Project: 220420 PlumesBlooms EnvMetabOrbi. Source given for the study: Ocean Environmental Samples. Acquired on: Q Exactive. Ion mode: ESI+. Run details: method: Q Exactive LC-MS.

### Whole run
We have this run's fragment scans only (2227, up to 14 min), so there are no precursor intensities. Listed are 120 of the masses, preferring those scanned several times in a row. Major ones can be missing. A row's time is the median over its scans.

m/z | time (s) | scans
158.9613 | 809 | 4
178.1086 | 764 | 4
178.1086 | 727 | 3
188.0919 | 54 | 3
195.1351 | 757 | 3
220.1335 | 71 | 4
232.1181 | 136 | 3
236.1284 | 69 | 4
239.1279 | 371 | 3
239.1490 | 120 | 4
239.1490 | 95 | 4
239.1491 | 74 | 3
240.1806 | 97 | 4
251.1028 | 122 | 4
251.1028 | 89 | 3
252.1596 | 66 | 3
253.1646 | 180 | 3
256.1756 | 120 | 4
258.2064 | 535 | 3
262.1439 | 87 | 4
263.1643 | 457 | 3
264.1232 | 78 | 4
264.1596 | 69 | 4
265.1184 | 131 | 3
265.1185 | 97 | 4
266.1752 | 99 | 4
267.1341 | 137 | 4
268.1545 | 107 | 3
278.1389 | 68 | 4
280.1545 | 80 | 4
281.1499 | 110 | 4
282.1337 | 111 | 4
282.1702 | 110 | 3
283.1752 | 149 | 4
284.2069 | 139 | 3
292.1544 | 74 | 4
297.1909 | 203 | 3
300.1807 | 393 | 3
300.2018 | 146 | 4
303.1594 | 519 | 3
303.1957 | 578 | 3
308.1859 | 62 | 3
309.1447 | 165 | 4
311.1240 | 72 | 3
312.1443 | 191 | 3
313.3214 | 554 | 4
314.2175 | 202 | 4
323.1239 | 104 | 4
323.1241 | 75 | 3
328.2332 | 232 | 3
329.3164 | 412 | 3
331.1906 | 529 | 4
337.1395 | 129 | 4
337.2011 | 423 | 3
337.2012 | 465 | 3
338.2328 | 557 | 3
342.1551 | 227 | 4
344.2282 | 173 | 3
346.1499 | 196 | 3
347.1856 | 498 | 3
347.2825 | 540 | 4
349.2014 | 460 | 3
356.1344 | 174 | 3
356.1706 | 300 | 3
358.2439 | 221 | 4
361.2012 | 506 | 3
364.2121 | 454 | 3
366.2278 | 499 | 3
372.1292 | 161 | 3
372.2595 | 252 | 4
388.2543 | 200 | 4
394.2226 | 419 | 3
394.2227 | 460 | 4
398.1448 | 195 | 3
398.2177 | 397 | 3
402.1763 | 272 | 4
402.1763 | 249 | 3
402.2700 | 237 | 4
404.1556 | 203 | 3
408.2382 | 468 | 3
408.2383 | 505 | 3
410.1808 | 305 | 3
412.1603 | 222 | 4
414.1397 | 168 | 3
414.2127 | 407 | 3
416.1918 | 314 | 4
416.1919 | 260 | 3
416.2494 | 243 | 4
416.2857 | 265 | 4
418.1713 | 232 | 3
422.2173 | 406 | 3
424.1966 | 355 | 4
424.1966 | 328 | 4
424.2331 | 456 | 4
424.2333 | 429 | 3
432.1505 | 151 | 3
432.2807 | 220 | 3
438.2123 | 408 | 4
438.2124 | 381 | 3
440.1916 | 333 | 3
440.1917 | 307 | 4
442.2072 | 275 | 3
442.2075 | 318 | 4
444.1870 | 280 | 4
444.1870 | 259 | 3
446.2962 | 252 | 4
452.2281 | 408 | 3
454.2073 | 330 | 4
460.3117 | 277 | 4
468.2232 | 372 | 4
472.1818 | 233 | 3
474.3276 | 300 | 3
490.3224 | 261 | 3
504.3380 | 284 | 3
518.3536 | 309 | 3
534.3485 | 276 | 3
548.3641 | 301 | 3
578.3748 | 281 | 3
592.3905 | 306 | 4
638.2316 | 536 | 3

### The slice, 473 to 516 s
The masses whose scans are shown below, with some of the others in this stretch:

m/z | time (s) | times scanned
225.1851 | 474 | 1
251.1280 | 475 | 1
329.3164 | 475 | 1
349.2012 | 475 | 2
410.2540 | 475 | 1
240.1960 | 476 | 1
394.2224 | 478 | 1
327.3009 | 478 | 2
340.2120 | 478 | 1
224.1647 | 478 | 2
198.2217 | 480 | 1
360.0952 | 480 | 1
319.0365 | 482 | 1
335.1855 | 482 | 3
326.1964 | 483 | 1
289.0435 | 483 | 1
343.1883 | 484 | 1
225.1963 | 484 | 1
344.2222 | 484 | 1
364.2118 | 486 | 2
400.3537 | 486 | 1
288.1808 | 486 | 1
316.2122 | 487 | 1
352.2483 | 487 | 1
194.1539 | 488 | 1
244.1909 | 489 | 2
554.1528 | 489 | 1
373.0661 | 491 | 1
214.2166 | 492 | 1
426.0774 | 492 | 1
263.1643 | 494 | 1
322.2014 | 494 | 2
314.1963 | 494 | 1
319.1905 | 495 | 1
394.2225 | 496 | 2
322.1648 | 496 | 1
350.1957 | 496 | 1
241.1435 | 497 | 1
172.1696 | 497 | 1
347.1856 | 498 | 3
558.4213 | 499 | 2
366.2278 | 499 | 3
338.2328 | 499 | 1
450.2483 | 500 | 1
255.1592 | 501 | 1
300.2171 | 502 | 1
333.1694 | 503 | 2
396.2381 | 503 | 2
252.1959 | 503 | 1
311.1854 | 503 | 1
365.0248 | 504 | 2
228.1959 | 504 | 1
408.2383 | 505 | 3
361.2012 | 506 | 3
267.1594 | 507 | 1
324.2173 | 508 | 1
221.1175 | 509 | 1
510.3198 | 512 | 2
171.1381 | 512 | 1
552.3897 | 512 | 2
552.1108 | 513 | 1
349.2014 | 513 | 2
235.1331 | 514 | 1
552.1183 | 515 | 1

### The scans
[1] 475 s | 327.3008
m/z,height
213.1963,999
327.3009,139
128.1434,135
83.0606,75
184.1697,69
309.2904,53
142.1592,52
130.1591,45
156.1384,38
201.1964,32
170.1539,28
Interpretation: Likely formula C19H38N2O2 ([M+H]+, ion C19H39N2O2+). (p = 0.88).
Peaks:
83.0606 C4H7N2+
128.1434 C8H18N+
130.1591 C8H20N+
142.1592 C9H20N+
184.1697 C11H22NO+
213.1963 C12H25N2O+
309.2904 C19H37N2O+ loss of H2O
327.3009 C19H39N2O2+ precursor

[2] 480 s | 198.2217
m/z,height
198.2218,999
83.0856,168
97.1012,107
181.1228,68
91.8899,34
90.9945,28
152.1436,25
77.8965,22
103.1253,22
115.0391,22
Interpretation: The ion is C13H28N+. (p = 0.99).
Peaks:
83.0856 C6H11+
97.1012 C7H13+
198.2218 C13H28N+ precursor

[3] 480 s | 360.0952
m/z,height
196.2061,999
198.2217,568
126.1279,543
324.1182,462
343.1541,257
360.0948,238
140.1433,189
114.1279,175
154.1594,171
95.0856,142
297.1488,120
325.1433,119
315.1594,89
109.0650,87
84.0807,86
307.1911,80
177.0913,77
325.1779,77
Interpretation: Precursor loses HCl to 324.1182. By mass alone: 154.1594 C10H20N+, 140.1433 C9H18N+, 126.1279 C8H16N+, 114.1279 C7H16N+, 109.0650 C7H9O+, 95.0856 C7H11+, 84.0807 C5H10N+.

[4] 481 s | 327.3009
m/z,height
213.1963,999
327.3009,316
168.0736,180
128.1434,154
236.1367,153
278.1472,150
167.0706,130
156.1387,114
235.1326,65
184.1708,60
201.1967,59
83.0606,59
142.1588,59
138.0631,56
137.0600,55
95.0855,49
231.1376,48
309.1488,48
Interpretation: Best ion formula, uncertain: C19H39N2O2+. (p = 0.53).
Peaks:
83.0606 C4H7N2+
95.0855 C7H11+
128.1434 C8H18N+
137.0600 C8H9O2+
142.1588 C9H20N+
156.1387 C9H18NO+
201.1967 C11H25N2O+
213.1963 C12H25N2O+
327.3009 C19H39N2O2+ precursor

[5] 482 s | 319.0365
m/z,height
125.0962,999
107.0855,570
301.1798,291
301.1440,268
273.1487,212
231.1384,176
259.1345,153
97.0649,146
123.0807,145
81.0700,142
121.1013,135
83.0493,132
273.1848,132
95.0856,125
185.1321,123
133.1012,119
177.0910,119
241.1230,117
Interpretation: By mass alone: 107.0855 C8H11+, 97.0649 C6H9O+, 95.0856 C7H11+, 83.0493 C5H7O+, 81.0700 C6H9+.

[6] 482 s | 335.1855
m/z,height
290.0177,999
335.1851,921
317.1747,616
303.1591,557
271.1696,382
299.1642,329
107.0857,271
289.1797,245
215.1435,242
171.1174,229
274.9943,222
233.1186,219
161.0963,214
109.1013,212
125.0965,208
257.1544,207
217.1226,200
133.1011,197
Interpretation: The ion is C19H27O5+. (p = 0.96).
Peaks:
107.0857 C8H11+
109.1013 C8H13+
125.0965 C8H13O+
133.1011 C10H13+
161.0963 C11H13O+
171.1174 C13H15+
215.1435 C15H19O+
217.1226 C14H17O2+
257.1544 C17H21O2+ loss of C2H6O3
271.1696 C18H23O2+ loss of CH2O2 + H2O
289.1797 C18H25O3+ loss of CH2O2
299.1642 C19H23O3+ loss of 2 H2O
303.1591 C18H23O4+ loss of CH4O
317.1747 C19H25O4+ loss of H2O
335.1851 C19H27O5+ precursor

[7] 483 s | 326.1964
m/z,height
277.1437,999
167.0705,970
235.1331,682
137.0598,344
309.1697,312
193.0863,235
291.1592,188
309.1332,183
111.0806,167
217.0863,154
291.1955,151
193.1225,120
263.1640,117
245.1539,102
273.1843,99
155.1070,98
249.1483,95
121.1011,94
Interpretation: Likely formula C17H24O5 ([M+NH4]+, ion C17H28NO5+). (p = 0.99).
Peaks:
111.0806 C7H11O+
121.1011 C9H13+
137.0598 C8H9O2+
155.1070 C9H15O2+
167.0705 C9H11O3+
193.0863 C11H13O3+
193.1225 C12H17O2+
235.1331 C14H19O3+ loss of C3H9NO2
245.1539 C16H21O2+
249.1483 C15H21O3+ loss of C2H7NO2
263.1640 C16H23O3+ loss of CH5NO2
277.1437 C16H21O4+
291.1592 C17H23O4+ loss of H2O + NH3
309.1697 C17H25O5+ loss of NH3

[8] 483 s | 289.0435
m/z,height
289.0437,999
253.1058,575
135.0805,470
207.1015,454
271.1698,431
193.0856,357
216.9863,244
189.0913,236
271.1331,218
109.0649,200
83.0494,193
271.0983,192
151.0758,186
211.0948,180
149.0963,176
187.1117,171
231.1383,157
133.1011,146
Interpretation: By mass alone: 109.0649 C7H9O+, 83.0494 C5H7O+.

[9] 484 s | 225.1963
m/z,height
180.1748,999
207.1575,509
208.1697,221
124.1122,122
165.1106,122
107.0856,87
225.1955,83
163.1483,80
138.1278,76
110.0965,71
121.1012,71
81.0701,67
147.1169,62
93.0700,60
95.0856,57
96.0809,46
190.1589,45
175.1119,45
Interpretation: The ion is C13H25N2O+. (p = 0.98).
Peaks:
81.0701 C6H9+
93.0700 C7H9+
95.0856 C7H11+
96.0809 C6H10N+
107.0856 C8H11+
110.0965 C7H12N+
121.1012 C9H13+
124.1122 C8H14N+
138.1278 C9H16N+ loss of C4H9NO
147.1169 C11H15+
163.1483 C12H19+ loss of CH6N2O
180.1748 C12H22N+ loss of CH3NO
190.1589 C13H20N+ loss of H2O + NH3
208.1697 C13H22NO+ loss of NH3
225.1955 C13H25N2O+ precursor

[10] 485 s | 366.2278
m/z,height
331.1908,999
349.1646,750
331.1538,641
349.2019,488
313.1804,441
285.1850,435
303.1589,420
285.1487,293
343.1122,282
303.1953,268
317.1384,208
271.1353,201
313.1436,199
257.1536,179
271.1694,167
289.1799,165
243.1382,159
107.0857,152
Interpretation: Likely formula C20H28O5 ([M+NH4]+, ion C20H32NO5+). (p = 0.97).
Peaks:
107.0857 C8H11+
257.1536 C17H21O2+
271.1694 C18H23O2+
285.1487 C18H21O3+
285.1850 C19H25O2+
289.1799 C18H25O3+ loss of C2H7NO2
303.1589 C18H23O4+
303.1953 C19H27O3+ loss of CH5NO2
313.1804 C20H25O3+ loss of 2 H2O + NH3
331.1908 C20H27O4+ loss of H2O + NH3
349.2019 C20H29O5+ loss of NH3

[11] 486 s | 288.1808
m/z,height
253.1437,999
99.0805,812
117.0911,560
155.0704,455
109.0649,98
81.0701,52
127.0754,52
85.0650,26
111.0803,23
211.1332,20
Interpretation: Likely formula C14H22O5 ([M+NH4]+, ion C14H26NO5+). (p = 0.99).
Peaks:
81.0701 C6H9+
99.0805 C6H11O+
109.0649 C7H9O+
117.0911 C6H13O2+
127.0754 C7H11O2+
155.0704 C8H11O3+
253.1437 C14H21O4+ loss of H2O + NH3

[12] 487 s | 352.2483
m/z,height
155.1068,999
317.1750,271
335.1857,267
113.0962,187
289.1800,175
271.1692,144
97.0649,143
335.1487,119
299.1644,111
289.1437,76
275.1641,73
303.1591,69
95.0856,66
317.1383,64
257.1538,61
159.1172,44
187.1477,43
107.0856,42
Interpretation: Best ion formula, uncertain: C20H34NO4+. (p = 0.69).
Peaks:
95.0856 C7H11+
97.0649 C6H9O+
107.0856 C8H11+
113.0962 C7H13O+
155.1068 C9H15O2+
159.1172 C12H15+
187.1477 C14H19+
257.1538 C17H21O2+
271.1692 C18H23O2+
275.1641 C17H23O3+
289.1800 C18H25O3+

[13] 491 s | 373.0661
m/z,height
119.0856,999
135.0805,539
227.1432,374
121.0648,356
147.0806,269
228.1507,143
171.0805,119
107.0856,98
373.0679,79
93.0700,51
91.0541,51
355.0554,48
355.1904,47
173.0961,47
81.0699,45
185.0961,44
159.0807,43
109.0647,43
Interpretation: By mass alone: 135.0805 C9H11O+, 121.0648 C8H9O+, 119.0856 C9H11+, 107.0856 C8H11+, 93.0700 C7H9+, 91.0541 C7H7+.

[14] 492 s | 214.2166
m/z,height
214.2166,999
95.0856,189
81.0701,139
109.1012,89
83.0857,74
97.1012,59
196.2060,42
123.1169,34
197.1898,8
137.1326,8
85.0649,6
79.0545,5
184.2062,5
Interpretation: The ion is C13H28NO+. (p = 1.00).
Peaks:
81.0701 C6H9+
83.0857 C6H11+
95.0856 C7H11+
97.1012 C7H13+
109.1012 C8H13+
137.1326 C10H17+
196.2060 C13H26N+ loss of H2O
197.1898 C13H25O+ loss of NH3
214.2166 C13H28NO+ precursor

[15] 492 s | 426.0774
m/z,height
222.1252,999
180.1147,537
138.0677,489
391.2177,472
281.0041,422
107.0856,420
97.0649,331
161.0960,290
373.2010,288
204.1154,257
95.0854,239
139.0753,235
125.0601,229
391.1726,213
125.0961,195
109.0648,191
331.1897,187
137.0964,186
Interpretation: Formula candidates: C12H22NNaO12P+ 0.72; C19H21ClNO6S+ 0.09. The first would be C12H22NO12P as [M+Na]+. Assuming C12H22NNaO12P+: assigned product ions: 281.0041 C6H11NaO9P+, 161.0960 C11H13O+, 139.0753 C8H11O2+, 137.0964 C9H13O+, 125.0961 C8H13O+, 125.0601 C7H9O2+, 109.0648 C7H9O+, 107.0856 C8H11+, 97.0649 C6H9O+, 95.0854 C7H11+.

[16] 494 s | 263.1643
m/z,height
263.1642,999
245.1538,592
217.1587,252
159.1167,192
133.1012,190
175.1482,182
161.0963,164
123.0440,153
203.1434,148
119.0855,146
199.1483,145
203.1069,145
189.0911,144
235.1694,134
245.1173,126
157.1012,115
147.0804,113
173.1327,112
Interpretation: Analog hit: parthenolide | C=C1C(=O)OC2C1CCC(C)=CCCC1(C)OC21 | [M+H]+ | delta +14.0157 | +CH2. Likely C16H22O3, observed as [M+H]+. The scaffold is a hypothesis.
Peaks:
119.0855 C9H11+
133.1012 C10H13+
147.0804 C10H11O+
157.1012 C12H13+
159.1167 C12H15+
161.0963 C11H13O+
173.1327 C13H17+ loss of C3H6O3
175.1482 C13H19+ loss of C3H4O3
189.0911 C12H13O2+ loss of C4H10O
199.1483 C15H19+ loss of CH2O2 + H2O
203.1069 C13H15O2+ loss of C3H8O
203.1434 C14H19O+ loss of C2H4O2
217.1587 C15H21O+ loss of CH2O2
245.1538 C16H21O2+ loss of H2O
263.1642 C16H23O3+ precursor

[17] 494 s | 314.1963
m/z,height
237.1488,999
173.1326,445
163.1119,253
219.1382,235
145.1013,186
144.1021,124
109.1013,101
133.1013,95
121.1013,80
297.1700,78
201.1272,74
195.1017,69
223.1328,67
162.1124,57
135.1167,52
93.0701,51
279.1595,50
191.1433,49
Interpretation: The ion is C16H28NO5+. (p = 1.00).
Peaks:
93.0701 C7H9+
109.1013 C8H13+
121.1013 C9H13+
133.1013 C10H13+
135.1167 C10H15+
145.1013 C11H13+
162.1124 C7H16NO3+
163.1119 C11H15O+
173.1326 C13H17+
191.1433 C13H19O+
195.1017 C11H15O3+
201.1272 C14H17O+
219.1382 C14H19O2+
223.1328 C13H19O3+ loss of C3H9NO2
237.1488 C14H21O3+ loss of C2H7NO2
279.1595 C16H23O4+ loss of H2O + NH3
297.1700 C16H25O5+ loss of NH3

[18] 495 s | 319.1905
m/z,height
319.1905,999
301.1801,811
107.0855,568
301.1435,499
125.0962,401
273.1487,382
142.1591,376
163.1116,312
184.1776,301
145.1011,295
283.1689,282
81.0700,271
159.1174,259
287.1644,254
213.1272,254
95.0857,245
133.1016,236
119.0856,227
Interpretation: The ion is C19H27O4+. (p = 1.00).
Peaks:
81.0700 C6H9+
95.0857 C7H11+
107.0855 C8H11+
119.0856 C9H11+
125.0962 C8H13O+
133.1016 C10H13+
145.1011 C11H13+
159.1174 C12H15+
163.1116 C11H15O+
213.1272 C15H17O+
273.1487 C17H21O3+ loss of C2H6O
283.1689 C19H23O2+ loss of 2 H2O
287.1644 C18H23O3+ loss of CH4O
301.1801 C19H25O3+ loss of H2O
319.1905 C19H27O4+ precursor

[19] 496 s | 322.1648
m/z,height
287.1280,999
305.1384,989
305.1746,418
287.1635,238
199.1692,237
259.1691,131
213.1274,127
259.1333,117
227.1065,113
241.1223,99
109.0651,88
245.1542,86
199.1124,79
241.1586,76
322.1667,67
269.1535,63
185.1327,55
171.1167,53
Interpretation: Likely formula C17H20O5 ([M+NH4]+, ion C17H24NO5+). (p = 0.96).
Peaks:
109.0651 C7H9O+
171.1167 C13H15+
185.1327 C14H17+
199.1124 C14H15O+
213.1274 C15H17O+
227.1065 C15H15O2+
241.1223 C16H17O2+
245.1542 C16H21O2+ loss of CH3NO3
259.1333 C16H19O3+ loss of CH5NO2
287.1280 C17H19O4+ loss of H2O + NH3
305.1384 C17H21O5+ loss of NH3
322.1667 C17H24NO5+ precursor

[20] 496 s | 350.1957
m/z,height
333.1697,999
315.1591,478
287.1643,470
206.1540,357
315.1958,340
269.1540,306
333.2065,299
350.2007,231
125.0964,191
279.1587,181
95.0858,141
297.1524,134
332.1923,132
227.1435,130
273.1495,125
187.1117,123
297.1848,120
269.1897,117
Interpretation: The ion is C19H28NO5+. (p = 1.00).
Peaks:
95.0858 C7H11+
125.0964 C8H13O+
187.1117 C13H15O+
206.1540 C13H20NO+
227.1435 C16H19O+
269.1540 C18H21O2+
273.1495 C17H21O3+ loss of C2H7NO2
279.1587 C16H23O4+ loss of C3H5NO
287.1643 C18H23O3+ loss of CH5NO2
315.1591 C19H23O4+ loss of H2O + NH3
333.1697 C19H25O5+ loss of NH3
350.2007 C19H28NO5+ precursor

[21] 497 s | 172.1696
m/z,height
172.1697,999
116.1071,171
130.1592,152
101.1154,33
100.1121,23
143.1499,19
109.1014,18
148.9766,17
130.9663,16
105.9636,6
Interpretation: Likely formula C10H21NO ([M+H]+, ion C10H22NO+). (p = 0.96). Class: Carboxylic acids and derivatives.
Peaks:
100.1121 C6H14N+ loss of C4H8O
109.1014 C8H13+
116.1071 C6H14NO+ loss of C4H8
130.1592 C8H20N+ loss of C2H2O
172.1697 C10H22NO+ precursor
Possible structures for C10H21NO [M+H]+ (probability):
N,N-Dibutylacetamide, CCCCN(CCCC)C(C)=O 0.17
something else 0.83

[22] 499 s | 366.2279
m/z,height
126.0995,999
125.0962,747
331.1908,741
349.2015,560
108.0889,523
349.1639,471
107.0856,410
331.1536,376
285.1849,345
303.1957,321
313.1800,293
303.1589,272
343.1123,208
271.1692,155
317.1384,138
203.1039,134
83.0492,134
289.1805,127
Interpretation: Likely formula C20H28O5 ([M+NH4]+, ion C20H32NO5+). (p = 0.97).
Peaks:
83.0492 C5H7O+
107.0856 C8H11+
125.0962 C8H13O+
271.1692 C18H23O2+
285.1849 C19H25O2+
289.1805 C18H25O3+ loss of C2H7NO2
303.1589 C18H23O4+
303.1957 C19H27O3+ loss of CH5NO2
313.1800 C20H25O3+ loss of 2 H2O + NH3
331.1908 C20H27O4+ loss of H2O + NH3
349.2015 C20H29O5+ loss of NH3

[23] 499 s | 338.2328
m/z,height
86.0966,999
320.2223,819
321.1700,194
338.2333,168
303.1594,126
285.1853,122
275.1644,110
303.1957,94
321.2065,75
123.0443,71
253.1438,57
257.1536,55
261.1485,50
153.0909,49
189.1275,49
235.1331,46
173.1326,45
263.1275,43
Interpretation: The ion is C19H32NO4+. (p = 0.99).
Peaks:
86.0966 C5H12N+
123.0443 C7H7O2+
153.0909 C9H13O2+
173.1326 C13H17+
189.1275 C13H17O+
235.1331 C14H19O3+
253.1438 C14H21O4+ loss of C5H11N
257.1536 C17H21O2+
261.1485 C16H21O3+
275.1644 C17H23O3+
285.1853 C19H25O2+ loss of 2 H2O + NH3
303.1957 C19H27O3+ loss of H2O + NH3
320.2223 C19H30NO3+ loss of H2O
321.2065 C19H29O4+ loss of NH3
338.2333 C19H32NO4+ precursor

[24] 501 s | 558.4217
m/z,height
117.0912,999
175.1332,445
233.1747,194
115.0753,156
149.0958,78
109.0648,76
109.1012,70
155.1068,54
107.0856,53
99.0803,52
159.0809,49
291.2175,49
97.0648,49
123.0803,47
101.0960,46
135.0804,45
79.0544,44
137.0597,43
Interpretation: [M+NH4]+ of C27H56O10, probably PPG (9), CC(O)COC(C)COC(C)COC(C)COC(C)COC(C)COC(C)COC(C)COC(C)CO. (p = 0.80).
Peaks:
79.0544 C6H7+
97.0648 C6H9O+
99.0803 C6H11O+
101.0960 C6H13O+
107.0856 C8H11+
109.0648 C7H9O+
109.1012 C8H13+
115.0753 C6H11O2+
117.0912 C6H13O2+
123.0803 C8H11O+
135.0804 C9H11O+
137.0597 C8H9O2+
149.0958 C10H13O+
155.1068 C9H15O2+
159.0809 C11H11O+
175.1332 C9H19O3+
233.1747 C12H25O4+
291.2175 C15H31O5+
Possible structures for C27H56O10 [M+NH4]+ (probability):
PPG (9), CC(O)COC(C)COC(C)COC(C)COC(C)COC(C)COC(C)COC(C)COC(C)CO 0.80
something else 0.20

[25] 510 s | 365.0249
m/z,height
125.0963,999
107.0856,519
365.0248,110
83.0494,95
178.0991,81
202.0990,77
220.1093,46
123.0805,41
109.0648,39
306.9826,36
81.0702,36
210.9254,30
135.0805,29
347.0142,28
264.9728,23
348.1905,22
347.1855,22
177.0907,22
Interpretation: Formula candidates: C10H15NaO11P+ 0.35. By mass alone: 125.0963 C8H13O+, 107.0856 C8H11+, 83.0494 C5H7O+.

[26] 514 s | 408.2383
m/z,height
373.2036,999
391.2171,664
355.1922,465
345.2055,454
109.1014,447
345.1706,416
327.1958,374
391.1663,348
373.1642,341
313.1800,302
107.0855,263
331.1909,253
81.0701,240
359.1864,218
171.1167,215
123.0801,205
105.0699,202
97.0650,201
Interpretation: Likely formula C22H30O6 ([M+NH4]+, ion C22H34NO6+). (p = 0.94).
Peaks:
81.0701 C6H9+
97.0650 C6H9O+
105.0699 C8H9+
107.0855 C8H11+
109.1014 C8H13+
123.0801 C8H11O+
171.1167 C13H15+
313.1800 C20H25O3+
327.1958 C21H27O3+
331.1909 C20H27O4+ loss of C2H7NO2
345.1706 C20H25O5+
345.2055 C21H29O4+ loss of CH5NO2
359.1864 C21H27O5+

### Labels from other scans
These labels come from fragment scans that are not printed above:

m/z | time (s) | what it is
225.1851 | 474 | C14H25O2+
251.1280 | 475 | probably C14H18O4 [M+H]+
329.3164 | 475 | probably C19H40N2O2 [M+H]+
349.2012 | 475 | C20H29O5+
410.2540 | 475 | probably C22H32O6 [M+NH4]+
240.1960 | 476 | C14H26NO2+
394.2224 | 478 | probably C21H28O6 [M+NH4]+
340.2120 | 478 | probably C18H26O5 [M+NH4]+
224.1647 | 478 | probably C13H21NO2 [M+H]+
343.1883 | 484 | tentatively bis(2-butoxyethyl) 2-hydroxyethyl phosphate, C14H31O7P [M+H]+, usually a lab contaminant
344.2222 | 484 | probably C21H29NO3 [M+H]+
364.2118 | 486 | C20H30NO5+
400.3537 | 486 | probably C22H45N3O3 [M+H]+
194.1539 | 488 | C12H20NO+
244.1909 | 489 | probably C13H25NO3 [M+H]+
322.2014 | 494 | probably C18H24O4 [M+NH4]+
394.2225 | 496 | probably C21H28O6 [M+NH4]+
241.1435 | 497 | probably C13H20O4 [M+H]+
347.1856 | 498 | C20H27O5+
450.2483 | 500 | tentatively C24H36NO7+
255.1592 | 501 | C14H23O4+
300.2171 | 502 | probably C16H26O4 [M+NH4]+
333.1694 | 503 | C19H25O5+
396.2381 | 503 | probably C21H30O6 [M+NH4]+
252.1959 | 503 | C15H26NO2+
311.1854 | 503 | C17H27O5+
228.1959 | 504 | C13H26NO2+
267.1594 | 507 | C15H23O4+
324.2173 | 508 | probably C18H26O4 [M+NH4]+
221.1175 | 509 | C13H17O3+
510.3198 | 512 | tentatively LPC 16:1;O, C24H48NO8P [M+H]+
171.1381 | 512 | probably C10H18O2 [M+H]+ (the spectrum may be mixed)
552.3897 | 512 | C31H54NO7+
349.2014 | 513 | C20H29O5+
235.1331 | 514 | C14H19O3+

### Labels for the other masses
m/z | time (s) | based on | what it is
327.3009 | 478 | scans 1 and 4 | probably C19H38N2O2 [M+H]+
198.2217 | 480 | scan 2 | C13H28N+
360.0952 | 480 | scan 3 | not assigned
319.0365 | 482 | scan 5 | not assigned
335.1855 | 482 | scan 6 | C19H27O5+
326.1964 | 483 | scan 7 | probably C17H24O5 [M+NH4]+
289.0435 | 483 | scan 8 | not assigned
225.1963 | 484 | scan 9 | C13H25N2O+
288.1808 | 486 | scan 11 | probably C14H22O5 [M+NH4]+
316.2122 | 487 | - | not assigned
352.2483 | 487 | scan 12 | tentatively C20H34NO4+
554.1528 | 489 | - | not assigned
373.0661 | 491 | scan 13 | not assigned
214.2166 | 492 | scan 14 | C13H28NO+
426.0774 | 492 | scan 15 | not assigned
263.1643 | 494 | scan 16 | probably C16H22O3 [M+H]+
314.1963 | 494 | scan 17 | C16H28NO5+
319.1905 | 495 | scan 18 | C19H27O4+
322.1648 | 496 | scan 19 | probably C17H20O5 [M+NH4]+
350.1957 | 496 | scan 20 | C19H28NO5+
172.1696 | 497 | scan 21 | probably C10H21NO [M+H]+
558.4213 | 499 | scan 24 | likely PPG (9), C27H56O10 [M+NH4]+, usually a lab contaminant
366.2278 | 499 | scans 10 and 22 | probably C20H28O5 [M+NH4]+
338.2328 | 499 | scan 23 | C19H32NO4+
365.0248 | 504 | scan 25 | not assigned
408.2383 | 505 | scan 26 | probably C22H30O6 [M+NH4]+
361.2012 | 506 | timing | probably [M+H-H2O]+ of the molecule that gives 396.2381 (C21H30O6)
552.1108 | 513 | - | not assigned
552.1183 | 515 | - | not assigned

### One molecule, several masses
- At 503 s, 2 masses probably come from one molecule, C21H30O6: 396.2381 [M+NH4]+ and 361.2012 [M+H-H2O]+.